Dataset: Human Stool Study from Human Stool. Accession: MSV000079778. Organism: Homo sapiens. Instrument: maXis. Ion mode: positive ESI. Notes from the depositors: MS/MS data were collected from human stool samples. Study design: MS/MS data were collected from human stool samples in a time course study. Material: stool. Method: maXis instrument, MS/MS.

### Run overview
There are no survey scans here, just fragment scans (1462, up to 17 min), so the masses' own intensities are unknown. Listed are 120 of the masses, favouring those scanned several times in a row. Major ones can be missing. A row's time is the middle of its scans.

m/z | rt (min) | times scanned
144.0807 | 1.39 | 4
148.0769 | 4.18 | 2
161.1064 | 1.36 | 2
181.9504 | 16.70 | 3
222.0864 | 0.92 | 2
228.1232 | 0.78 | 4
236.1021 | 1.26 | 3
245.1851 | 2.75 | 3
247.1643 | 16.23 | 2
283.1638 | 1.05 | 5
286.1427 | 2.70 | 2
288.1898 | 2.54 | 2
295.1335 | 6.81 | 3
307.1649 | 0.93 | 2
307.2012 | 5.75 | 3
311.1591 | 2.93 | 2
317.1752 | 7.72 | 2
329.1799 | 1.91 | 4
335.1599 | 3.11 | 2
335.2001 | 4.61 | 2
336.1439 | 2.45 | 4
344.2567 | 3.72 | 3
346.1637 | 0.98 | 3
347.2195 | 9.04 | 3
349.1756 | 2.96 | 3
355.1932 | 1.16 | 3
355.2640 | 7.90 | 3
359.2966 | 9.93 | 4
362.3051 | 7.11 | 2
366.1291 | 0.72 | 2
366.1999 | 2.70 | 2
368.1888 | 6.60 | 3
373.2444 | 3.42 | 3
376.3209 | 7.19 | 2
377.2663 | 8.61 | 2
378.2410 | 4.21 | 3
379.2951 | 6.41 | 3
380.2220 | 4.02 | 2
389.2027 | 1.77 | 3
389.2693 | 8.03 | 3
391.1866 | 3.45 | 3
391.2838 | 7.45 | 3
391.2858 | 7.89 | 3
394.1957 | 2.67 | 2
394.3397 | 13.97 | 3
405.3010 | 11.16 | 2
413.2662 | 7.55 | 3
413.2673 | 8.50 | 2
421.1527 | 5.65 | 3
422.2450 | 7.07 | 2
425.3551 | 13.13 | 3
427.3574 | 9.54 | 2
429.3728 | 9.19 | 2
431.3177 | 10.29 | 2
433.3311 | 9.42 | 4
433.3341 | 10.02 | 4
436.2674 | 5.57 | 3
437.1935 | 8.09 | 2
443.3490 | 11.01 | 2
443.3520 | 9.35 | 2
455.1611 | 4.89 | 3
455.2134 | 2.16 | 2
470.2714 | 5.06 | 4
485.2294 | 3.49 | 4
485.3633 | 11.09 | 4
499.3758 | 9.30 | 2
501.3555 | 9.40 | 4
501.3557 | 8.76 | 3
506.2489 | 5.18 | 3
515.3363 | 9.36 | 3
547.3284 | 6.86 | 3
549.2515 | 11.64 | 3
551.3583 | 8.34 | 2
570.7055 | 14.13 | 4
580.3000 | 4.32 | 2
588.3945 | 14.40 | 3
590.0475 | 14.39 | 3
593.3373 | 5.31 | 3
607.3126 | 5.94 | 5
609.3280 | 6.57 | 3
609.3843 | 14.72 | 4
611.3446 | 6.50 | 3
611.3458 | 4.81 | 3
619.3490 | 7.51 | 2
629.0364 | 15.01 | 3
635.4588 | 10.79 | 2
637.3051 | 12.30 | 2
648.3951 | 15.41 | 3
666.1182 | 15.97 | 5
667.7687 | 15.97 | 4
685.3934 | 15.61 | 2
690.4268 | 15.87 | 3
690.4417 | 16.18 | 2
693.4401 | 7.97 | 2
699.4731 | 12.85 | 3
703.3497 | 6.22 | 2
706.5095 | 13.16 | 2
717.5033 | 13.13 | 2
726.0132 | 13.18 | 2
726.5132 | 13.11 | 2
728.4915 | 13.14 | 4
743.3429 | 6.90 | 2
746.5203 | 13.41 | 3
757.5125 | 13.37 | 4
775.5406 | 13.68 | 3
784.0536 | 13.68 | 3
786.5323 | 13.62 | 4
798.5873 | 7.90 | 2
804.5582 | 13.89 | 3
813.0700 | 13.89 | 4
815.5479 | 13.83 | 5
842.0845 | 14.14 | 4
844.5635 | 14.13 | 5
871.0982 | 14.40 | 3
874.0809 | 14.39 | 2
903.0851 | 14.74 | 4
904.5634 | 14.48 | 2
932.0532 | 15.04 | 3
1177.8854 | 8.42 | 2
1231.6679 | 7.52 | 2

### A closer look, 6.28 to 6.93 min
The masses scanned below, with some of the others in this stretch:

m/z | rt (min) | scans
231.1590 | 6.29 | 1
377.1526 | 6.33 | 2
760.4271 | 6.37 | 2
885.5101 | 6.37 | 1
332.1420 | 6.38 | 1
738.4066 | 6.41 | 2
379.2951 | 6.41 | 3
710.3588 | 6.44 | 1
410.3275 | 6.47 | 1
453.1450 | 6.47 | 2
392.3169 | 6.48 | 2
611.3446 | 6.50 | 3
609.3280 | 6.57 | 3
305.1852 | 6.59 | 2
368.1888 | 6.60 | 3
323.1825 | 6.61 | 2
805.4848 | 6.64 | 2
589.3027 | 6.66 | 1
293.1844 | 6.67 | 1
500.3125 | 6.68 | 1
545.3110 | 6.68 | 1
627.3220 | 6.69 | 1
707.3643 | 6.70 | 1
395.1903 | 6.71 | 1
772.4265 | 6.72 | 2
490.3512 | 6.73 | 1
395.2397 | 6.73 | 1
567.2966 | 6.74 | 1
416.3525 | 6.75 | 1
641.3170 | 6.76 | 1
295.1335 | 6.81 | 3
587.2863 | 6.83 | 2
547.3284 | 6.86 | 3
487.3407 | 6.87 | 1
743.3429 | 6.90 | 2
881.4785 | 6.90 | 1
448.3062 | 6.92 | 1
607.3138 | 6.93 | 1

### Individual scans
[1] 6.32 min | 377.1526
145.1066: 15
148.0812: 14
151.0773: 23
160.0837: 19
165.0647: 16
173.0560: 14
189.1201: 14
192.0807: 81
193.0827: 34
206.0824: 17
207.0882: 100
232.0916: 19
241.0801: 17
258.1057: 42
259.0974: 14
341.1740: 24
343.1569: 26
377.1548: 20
Mass differences fit HCl to 341.1740.

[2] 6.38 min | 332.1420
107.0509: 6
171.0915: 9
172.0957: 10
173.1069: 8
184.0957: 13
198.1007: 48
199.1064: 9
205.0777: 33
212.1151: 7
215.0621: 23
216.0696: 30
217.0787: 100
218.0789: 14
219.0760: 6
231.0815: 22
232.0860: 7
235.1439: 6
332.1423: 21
Best ion formula, uncertain: C17H19FN3O3+.
Fragment ions:
332.1423 C17H19FN3O3+ precursor
231.0815 C14H12FO2+
219.0760 C11H11N2O3+
217.0787 C12H10FN2O+
215.0621 C12H8FN2O+
205.0777 C11H10FN2O+
198.1007 C9H14N2O3+•
184.0957 C9H14NO3+
173.1069 C11H13N2+
172.0957 C8H14NO3+
107.0509 C4H8FO2+

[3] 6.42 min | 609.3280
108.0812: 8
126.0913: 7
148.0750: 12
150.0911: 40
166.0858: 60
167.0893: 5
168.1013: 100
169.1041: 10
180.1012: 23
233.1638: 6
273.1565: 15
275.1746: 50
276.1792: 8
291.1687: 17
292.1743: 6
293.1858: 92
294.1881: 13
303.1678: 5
C33H45N4O7+; most likely C33H44N4O7 as [M+H]+. No structure assigned. Likely class: Tetrapyrroles and derivatives.
Structure candidates for C33H44N4O7 [M+H]+, most likely first:
CCC1=C(C)C(Cc2[nH]c(Cc3[nH]c(CC4NC(=O)C(C)=C4CCO)c(C)c3CCC(=O)O)c(CCC(=O)O)c2C)NC1=O (10%)
none of these (90%)
Fragment ions:
293.1858 C16H25N2O3+
291.1687 C16H23N2O3+
275.1746 C16H23N2O2+
273.1565 C11H21N4O4+
233.1638 C14H21N2O+
180.1012 C10H14NO2+
168.1013 C9H14NO2+
166.0858 C9H12NO2+
150.0911 C9H12NO+
148.0750 C9H10NO+
126.0913 C7H12NO+
108.0812 C7H10N+

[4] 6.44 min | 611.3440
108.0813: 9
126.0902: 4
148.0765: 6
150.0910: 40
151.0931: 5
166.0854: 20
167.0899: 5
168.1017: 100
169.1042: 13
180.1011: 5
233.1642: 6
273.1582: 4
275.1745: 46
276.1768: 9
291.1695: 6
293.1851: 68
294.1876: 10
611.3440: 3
Best ion formula, uncertain: C33H47N4O7+. Likely class: Tetrapyrroles and derivatives.
Fragment ions:
611.3440 C33H47N4O7+ precursor
293.1851 C16H25N2O3+
291.1695 C16H23N2O3+
275.1745 C16H23N2O2+
273.1582 C16H21N2O2+
233.1642 C14H21N2O+
180.1011 C10H14NO2+
168.1017 C9H14NO2+
166.0854 C9H12NO2+
150.0910 C9H12NO+
148.0765 C9H10NO+
108.0813 C7H10N+

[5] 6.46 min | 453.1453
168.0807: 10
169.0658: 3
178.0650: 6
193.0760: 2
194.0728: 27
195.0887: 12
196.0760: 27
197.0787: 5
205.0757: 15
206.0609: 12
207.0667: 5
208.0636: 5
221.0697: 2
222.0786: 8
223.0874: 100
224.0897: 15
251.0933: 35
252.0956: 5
C22H22ClN6O3+; most likely C22H21ClN6O3 as [M+H]+. No structure assigned.
Structure candidates for C22H21ClN6O3 [M+H]+, most likely first:
CCCCc1nc(Cl)c(C(=O)O)n1Cc1ccc(-c2ccccc2-c2nn[nH]n2)c(O)c1 (in silico) (9%)
CCCCc1nc(Cl)c(C(=O)O)n1Cc1ccc(-c2ccc(O)cc2-c2nn[nH]n2)cc1 (8%)
CCCCc1nc(Cl)c(C(=O)O)n1Cc1ccc(-c2cc(O)ccc2-c2nn[nH]n2)cc1 (in silico) (4%)
none of these (79%)
Fragment ions:
208.0636 C10H11ClN3+
206.0609 C14H8NO+
205.0757 C14H9N2+
196.0760 C13H10NO+
194.0728 C11H13ClN+
178.0650 C13H8N+
168.0807 C12H10N+

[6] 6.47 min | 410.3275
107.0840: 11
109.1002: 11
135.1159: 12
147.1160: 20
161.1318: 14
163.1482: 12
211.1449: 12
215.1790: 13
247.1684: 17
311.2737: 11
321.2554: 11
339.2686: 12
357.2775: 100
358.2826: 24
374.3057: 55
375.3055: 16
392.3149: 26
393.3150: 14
The ion is C24H44NO4+. A better scan would help confirm this.
Fragment ions:
392.3149 C24H42NO3+ (H2O lost)
374.3057 C24H40NO2+ (2 H2O lost)
357.2775 C24H37O2+ (2 H2O + NH3 lost)
339.2686 C24H35O+
321.2554 C24H33+
311.2737 C23H35+
215.1790 C16H23+
163.1482 C12H19+
161.1318 C12H17+
147.1160 C11H15+
135.1159 C10H15+
109.1002 C8H13+

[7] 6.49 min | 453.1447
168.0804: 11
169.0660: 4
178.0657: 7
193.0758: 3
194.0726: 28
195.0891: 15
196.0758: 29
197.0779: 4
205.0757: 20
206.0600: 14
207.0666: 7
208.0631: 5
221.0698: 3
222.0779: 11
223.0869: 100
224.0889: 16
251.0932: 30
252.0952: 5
C22H22ClN6O3+; most likely C22H21ClN6O3 as [M+H]+. No structure assigned. Likely class: Benzene and substituted derivatives.
Structure candidates for C22H21ClN6O3 [M+H]+, most likely first:
CCCCc1nc(Cl)c(C(=O)O)n1Cc1ccc(-c2ccccc2-c2nn[nH]n2)c(O)c1 (in silico) (9%)
CCCCc1nc(Cl)c(C(=O)O)n1Cc1ccc(-c2ccc(O)cc2-c2nn[nH]n2)cc1 (8%)
CCCCc1nc(Cl)c(C(=O)O)n1Cc1ccc(-c2cc(O)ccc2-c2nn[nH]n2)cc1 (in silico) (4%)
none of these (79%)
Fragment ions:
207.0666 C12H7N4+
206.0600 C14H8NO+
205.0757 C14H9N2+
196.0758 C13H10NO+
178.0657 C13H8N+
169.0660 C12H9O+
168.0804 C12H10N+

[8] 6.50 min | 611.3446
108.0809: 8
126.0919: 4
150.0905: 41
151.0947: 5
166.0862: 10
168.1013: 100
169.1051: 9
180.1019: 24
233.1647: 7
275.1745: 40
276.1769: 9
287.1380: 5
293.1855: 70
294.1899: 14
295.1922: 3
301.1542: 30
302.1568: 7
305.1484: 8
Best ion formula, uncertain: C33H47N4O7+. Likely class: Tetrapyrroles and derivatives.
Fragment ions:
305.1484 C16H21N2O4+
301.1542 C17H21N2O3+
293.1855 C16H25N2O3+
287.1380 C16H19N2O3+
275.1745 C16H23N2O2+
233.1647 C14H21N2O+
180.1019 C10H14NO2+
168.1013 C9H14NO2+
166.0862 C9H12NO2+
150.0905 C9H12NO+
108.0809 C7H10N+

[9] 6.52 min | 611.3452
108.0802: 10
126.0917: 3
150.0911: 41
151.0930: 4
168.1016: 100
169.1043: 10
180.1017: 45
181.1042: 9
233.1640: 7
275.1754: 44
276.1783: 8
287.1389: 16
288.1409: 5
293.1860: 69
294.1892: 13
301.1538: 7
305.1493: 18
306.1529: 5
Best ion formula, uncertain: C33H47N4O7+. Likely class: Tetrapyrroles and derivatives.
Fragment ions:
305.1493 C16H21N2O4+
301.1538 C17H21N2O3+
293.1860 C16H25N2O3+
287.1389 C16H19N2O3+
275.1754 C16H23N2O2+
233.1640 C14H21N2O+
180.1017 C10H14NO2+
168.1016 C9H14NO2+
150.0911 C9H12NO+
108.0802 C7H10N+

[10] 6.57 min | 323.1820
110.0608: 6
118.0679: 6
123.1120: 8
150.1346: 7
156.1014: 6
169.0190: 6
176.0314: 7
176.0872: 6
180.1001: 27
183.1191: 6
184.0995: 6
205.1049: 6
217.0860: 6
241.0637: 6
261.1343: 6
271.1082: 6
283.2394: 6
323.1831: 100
Best ion formula, uncertain: C16H28NaO5+. Another ion of the same compound would help confirm this.

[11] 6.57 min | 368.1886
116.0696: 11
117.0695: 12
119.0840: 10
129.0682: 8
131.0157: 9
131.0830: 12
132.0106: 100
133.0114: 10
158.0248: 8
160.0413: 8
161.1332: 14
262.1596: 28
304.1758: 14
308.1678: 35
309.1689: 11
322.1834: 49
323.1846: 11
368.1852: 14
C19H30NO4S+; most likely C19H29NO4S as [M+H]+. No structure assigned.
Fragment ions:
368.1852 C19H30NO4S+ precursor
322.1834 C18H28NO2S+ (CH2O2 lost)
308.1678 C17H26NO2S+ (C2H4O2 lost)
262.1596 C19H20N+
161.1332 C12H17+
132.0106 C4H6NO2S+
131.0157 C5H7O2S+
117.0695 C9H9+
116.0696 C5H10NO2+

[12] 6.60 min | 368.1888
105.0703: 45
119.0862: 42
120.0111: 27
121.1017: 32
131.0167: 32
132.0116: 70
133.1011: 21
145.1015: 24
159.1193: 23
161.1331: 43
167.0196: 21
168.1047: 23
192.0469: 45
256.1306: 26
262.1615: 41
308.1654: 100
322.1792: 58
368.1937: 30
Best ion formula, uncertain: C19H30NO4S+.
Fragment ions:
262.1615 C16H24NS+
192.0469 C10H10NOS+
161.1331 C12H17+
159.1193 C9H19S+
145.1015 C11H13+
133.1011 C10H13+
132.0116 C4H6NO2S+
131.0167 C5H7O2S+
121.1017 C9H13+
120.0111 C3H6NO2S+
119.0862 C9H11+
105.0703 C8H9+

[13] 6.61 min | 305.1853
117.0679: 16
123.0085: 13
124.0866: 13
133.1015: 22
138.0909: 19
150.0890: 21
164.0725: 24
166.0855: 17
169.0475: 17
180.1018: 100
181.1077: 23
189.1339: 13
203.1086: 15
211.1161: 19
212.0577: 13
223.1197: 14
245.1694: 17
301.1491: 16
Low-mass fragments fit 133.1015 C10H13+.

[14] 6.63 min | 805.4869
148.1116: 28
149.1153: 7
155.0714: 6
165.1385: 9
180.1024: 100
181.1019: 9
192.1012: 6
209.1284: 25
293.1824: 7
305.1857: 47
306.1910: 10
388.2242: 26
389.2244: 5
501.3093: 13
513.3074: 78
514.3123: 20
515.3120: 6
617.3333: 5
Low-mass fragments fit 165.1385 C10H17N2+, 148.1116 C10H14N+.

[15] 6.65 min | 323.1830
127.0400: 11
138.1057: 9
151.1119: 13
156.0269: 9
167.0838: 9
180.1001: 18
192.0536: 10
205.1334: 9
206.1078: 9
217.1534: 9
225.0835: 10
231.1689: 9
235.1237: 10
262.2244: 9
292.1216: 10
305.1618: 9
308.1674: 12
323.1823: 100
The ion is C16H28NaO5+. Another ion of the same compound would help confirm this.

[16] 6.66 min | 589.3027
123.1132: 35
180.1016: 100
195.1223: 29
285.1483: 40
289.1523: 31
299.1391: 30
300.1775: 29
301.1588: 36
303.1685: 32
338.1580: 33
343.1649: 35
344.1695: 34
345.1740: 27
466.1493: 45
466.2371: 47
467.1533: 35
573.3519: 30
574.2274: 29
Best ion formula, uncertain: C33H41N4O6+. Likely class: Tetrapyrroles and derivatives.
Structure candidates for C33H40N4O6 [M+H]+, most likely first:
C=CC1=C(C)C(CC2=NC(=Cc3[nH]c(CC4NC(=O)C(C)=C4CC)c(C)c3CCC(=O)O)C(CCC(=O)O)=C2C)NC1=O (21%)
CCC1=C(C)C(=Cc2[nH]c(Cc3[nH]c(C=C4NC(=O)C(C)=C4CC)c(C)c3CCC(=O)O)c(CCC(=O)O)c2C)NC1=O (11%)
none of these (68%)
Fragment ions:
466.2371 C31H32NO3+
345.1740 C23H23NO2+•
344.1695 C14H24N4O6+•
343.1649 C19H23N2O4+
301.1588 C22H21O+
300.1775 C13H24N4O4+•
299.1391 C17H19N2O3+
285.1483 C18H21O3+
195.1223 C8H19O5+
180.1016 C10H14NO2+

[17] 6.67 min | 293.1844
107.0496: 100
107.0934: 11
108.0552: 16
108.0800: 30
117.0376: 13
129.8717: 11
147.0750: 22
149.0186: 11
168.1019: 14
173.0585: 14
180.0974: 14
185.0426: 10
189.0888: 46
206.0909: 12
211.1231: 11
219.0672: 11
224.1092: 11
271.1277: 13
Best ion formula, uncertain: C16H25N2O3+. A better scan would help confirm this. Some main peaks are unassigned, so the spectrum may be mixed.

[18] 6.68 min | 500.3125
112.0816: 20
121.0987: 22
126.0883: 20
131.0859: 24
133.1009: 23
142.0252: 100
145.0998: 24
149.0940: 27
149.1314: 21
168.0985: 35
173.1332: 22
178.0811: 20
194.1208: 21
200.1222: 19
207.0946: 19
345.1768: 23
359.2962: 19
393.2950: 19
Low-mass fragments fit 173.1332 C13H17+, 133.1009 C10H13+, 131.0859 C10H11+.

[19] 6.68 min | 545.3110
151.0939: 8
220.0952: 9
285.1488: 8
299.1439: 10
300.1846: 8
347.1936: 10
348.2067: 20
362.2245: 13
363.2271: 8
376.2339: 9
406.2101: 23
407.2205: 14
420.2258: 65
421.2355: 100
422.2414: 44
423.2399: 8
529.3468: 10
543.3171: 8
Unassigned.

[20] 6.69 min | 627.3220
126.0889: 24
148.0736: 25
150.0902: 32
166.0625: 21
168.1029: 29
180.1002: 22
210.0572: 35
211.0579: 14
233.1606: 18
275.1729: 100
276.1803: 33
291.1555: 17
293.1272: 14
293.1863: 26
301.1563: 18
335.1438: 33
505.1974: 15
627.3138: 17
C33H47N4O6S+; most likely C33H46N4O6S as [M+H]+. No structure assigned. A better scan would help confirm this.
Fragment ions:
293.1863 C16H25N2O3+
291.1555 C12H23N2O6+
276.1803 C13H26NO5+
233.1606 C9H21N4O3+
210.0572 C10H12NO2S+
168.1029 C9H14NO2+
166.0625 C9H10O3+•

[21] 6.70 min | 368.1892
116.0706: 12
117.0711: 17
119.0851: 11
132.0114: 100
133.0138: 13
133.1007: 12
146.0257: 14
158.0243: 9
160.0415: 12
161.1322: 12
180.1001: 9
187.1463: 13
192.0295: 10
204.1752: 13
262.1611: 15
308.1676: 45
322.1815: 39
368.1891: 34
C19H30NO4S+; most likely C19H29NO4S as [M+H]+. No structure assigned.
Fragment ions:
368.1891 C19H30NO4S+ precursor
322.1815 C18H28NO2S+ (CH2O2 lost)
308.1676 C17H26NO2S+ (C2H4O2 lost)
262.1611 C16H24NS+
204.1752 C14H22N+
192.0295 C9H6NO4+
161.1322 C12H17+
160.0415 C6H10NO2S+
133.1007 C10H13+
132.0114 C4H6NO2S+
119.0851 C9H11+
116.0706 C5H10NO2+

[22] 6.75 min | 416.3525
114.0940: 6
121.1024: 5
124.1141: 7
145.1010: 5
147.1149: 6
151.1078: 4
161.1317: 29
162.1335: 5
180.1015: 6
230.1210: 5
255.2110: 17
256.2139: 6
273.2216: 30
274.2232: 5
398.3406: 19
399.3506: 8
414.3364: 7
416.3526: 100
Likely Tomatidine, CC1CCC2(NC1)OC1CC3C4CCC5CC(O)CCC5(C)C4CCC3(C)C1C2C (C27H45NO2, [M+H]+). Likely class: Steroids and steroid derivatives.
Structure candidates for C27H45NO2 [M+H]+, most likely first:
Tomatidine, CC1CCC2(NC1)OC1CC3C4CCC5CC(O)CCC5(C)C4CCC3(C)C1C2C (86%)
none of these (14%)
Fragment ions:
416.3526 C27H46NO2+ precursor
399.3506 C27H45NO+•
398.3406 C27H44NO+ (H2O lost)
273.2216 C19H29O+
255.2110 C19H27+
180.1015 C10H14NO2+
161.1317 C12H17+
145.1010 C11H13+

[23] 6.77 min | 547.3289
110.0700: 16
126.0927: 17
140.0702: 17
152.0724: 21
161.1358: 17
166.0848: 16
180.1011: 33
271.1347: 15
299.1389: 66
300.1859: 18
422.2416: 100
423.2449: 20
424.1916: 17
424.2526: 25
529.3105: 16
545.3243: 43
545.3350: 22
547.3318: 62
C32H43N4O4+; most likely C32H42N4O4 as [M+H]+. No structure assigned. A better scan would help confirm this.
Fragment ions:
547.3318 C32H43N4O4+ precursor
424.2526 C29H32N2O+•
422.2416 C25H32N3O3+
300.1859 C23H24+•
299.1389 C17H19N2O3+
180.1011 C10H14NO2+
166.0848 C7H10N4O+•
140.0702 C7H10NO2+

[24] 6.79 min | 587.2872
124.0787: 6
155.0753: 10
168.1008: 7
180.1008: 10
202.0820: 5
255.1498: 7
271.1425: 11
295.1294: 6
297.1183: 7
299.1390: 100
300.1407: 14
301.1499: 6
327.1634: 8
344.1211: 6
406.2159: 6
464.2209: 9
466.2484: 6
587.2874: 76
Best ion formula, uncertain: C33H39N4O6+. Likely class: Tetrapyrroles and derivatives.
Structure candidates for C33H38N4O6 [M+H]+, most likely first:
CC=C1C(=Cc2[nH]c(C=c3[nH]c(=CC4=NC(=O)C(CC)=C4C)c(C)c3CCC(=O)O)c(CCC(=O)O)c2C)N=C(O)C1C (14%)
CCC1=C(C)C(C=c2[nH]c(=Cc3[nH]c(C=C4NC(=O)C(C)=C4CC)c(C)c3CCC(=O)O)c(CCC(=O)O)c2C)=NC1=O (11%)
C=Cc1c(CC2=NC(=O)C(CCC(=O)O)=C2C)[nH]c(Cc2[nH]c(CC3=NC(=O)C(CCC(=O)O)=C3C)c(C)c2CC)c1C (3%)
none of these (72%)
Fragment ions:
587.2874 C33H39N4O6+ precursor
466.2484 C30H32N3O2+
406.2159 C29H28NO+
301.1499 C12H21N4O5+
299.1390 C17H19N2O3+
297.1183 C12H17N4O5+
295.1294 C14H19N2O5+
271.1425 C16H19N2O2+
255.1498 C16H19N2O+
202.0820 C7H12N3O4+

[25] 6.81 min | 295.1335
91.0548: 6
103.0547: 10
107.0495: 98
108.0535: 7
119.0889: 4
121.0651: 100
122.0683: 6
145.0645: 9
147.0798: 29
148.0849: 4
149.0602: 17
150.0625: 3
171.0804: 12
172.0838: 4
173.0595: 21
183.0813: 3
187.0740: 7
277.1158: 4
C19H19O3+; most likely C19H18O3 as [M+H]+. No structure assigned.
Fragment ions:
187.0740 C12H11O2+
173.0595 C11H9O2+
171.0804 C12H11O+
149.0602 C9H9O2+
147.0798 C10H11O+
145.0645 C10H9O+
121.0651 C8H9O+
107.0495 C7H7O+
103.0547 C8H7+
91.0548 C7H7+

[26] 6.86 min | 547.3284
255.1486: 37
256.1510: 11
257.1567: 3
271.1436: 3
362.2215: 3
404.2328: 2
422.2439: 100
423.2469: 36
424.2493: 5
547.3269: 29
C32H43N4O4+; most likely C32H42N4O4 as [M+H]+. No structure assigned. Likely class: Tetrapyrroles and derivatives.
Fragment ions:
547.3269 C32H43N4O4+ precursor
422.2439 C25H32N3O3+
255.1486 C16H19N2O+

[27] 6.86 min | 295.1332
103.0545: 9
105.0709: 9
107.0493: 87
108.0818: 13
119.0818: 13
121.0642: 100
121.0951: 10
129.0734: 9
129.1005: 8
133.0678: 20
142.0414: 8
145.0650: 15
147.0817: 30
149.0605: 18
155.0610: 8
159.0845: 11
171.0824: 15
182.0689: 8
Best ion formula, uncertain: C19H19O3+.
Fragment ions:
149.0605 C9H9O2+
145.0650 C10H9O+
121.0642 C8H9O+
107.0493 C7H7O+
105.0709 C8H9+
103.0545 C8H7+

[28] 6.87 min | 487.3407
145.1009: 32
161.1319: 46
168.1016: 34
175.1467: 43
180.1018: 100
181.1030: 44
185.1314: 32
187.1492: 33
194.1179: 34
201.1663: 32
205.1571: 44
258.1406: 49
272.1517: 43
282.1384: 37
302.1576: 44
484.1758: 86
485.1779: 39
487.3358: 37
Best ion formula, uncertain: C30H47O5+. A better scan would help confirm this. Some main peaks are unassigned, so the spectrum may be mixed.

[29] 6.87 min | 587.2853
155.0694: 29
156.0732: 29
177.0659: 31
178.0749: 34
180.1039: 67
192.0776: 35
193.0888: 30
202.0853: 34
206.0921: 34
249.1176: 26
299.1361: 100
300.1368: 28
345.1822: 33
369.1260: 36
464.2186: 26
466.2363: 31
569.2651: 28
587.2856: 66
Best ion formula, uncertain: C33H39N4O6+. A better scan would help confirm this.
Structure candidates for C33H38N4O6 [M+H]+, most likely first:
CC=C1C(=Cc2[nH]c(C=c3[nH]c(=CC4=NC(=O)C(CC)=C4C)c(C)c3CCC(=O)O)c(CCC(=O)O)c2C)N=C(O)C1C (10%)
CCC1=C(C)C(C=c2[nH]c(=Cc3[nH]c(C=C4NC(=O)C(C)=C4CC)c(C)c3CCC(=O)O)c(CCC(=O)O)c2C)=NC1=O (8%)
none of these (82%)
Fragment ions:
587.2856 C33H39N4O6+ precursor
369.1260 C23H17N2O3+
345.1822 C19H25N2O4+
299.1361 C12H19N4O5+
249.1176 C8H17N4O5+
206.0921 C10H12N3O2+
202.0853 C12H12NO2+
193.0888 C14H11N+•
192.0776 C9H10N3O2+
178.0749 C9H10N2O2+•
177.0659 C9H9N2O2+
155.0694 C8H11O3+

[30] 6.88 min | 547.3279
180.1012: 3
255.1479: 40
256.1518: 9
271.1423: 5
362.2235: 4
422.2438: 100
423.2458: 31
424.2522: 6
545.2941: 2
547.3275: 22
C32H43N4O4+; most likely C32H42N4O4 as [M+H]+. No structure assigned. Likely class: Tetrapyrroles and derivatives.
Fragment ions:
547.3275 C32H43N4O4+ precursor
422.2438 C25H32N3O3+
271.1423 C16H19N2O2+
255.1479 C16H19N2O+

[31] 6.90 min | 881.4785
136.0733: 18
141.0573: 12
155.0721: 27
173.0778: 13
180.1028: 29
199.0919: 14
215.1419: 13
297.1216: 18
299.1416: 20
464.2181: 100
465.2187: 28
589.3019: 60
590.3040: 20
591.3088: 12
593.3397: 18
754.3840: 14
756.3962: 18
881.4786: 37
No confident match or formula.

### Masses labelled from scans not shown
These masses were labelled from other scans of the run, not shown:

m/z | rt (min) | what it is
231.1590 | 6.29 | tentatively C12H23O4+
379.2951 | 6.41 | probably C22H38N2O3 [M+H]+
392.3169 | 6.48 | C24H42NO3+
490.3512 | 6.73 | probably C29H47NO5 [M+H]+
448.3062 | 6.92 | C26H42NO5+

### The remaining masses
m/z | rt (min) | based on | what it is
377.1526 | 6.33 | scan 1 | unknown
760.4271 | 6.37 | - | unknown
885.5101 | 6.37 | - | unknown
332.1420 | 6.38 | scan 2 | tentatively C17H19FN3O3+
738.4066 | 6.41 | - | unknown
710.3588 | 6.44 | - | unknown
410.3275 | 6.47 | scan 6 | probably C24H44NO4+
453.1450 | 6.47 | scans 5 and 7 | probably C22H21ClN6O3 [M+H]+
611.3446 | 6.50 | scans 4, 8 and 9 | tentatively C33H47N4O7+
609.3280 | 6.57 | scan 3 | probably C33H44N4O7 [M+H]+
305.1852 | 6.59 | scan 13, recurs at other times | unknown (perhaps background, or a peak's tail)
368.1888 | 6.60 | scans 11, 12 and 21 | probably C19H29NO4S [M+H]+
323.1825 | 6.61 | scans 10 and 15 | tentatively C16H28NaO5+
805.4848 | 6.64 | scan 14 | unknown
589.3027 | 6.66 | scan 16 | tentatively C33H41N4O6+
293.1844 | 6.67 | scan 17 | tentatively C16H25N2O3+ (the spectrum may be mixed)
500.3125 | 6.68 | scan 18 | unknown
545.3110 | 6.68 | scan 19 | unknown
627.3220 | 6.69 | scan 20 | probably C33H46N4O6S [M+H]+
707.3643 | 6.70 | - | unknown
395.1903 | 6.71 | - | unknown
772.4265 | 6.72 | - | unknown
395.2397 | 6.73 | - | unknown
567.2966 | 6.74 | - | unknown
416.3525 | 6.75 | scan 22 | likely Tomatidine, C27H45NO2 [M+H]+
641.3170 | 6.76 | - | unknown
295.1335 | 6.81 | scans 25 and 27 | probably C19H18O3 [M+H]+
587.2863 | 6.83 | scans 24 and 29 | tentatively C33H39N4O6+
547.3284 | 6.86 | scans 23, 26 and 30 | probably C32H42N4O4 [M+H]+
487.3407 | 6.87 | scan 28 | tentatively C30H47O5+ (the spectrum may be mixed)
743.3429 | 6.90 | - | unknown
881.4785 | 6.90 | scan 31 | unknown
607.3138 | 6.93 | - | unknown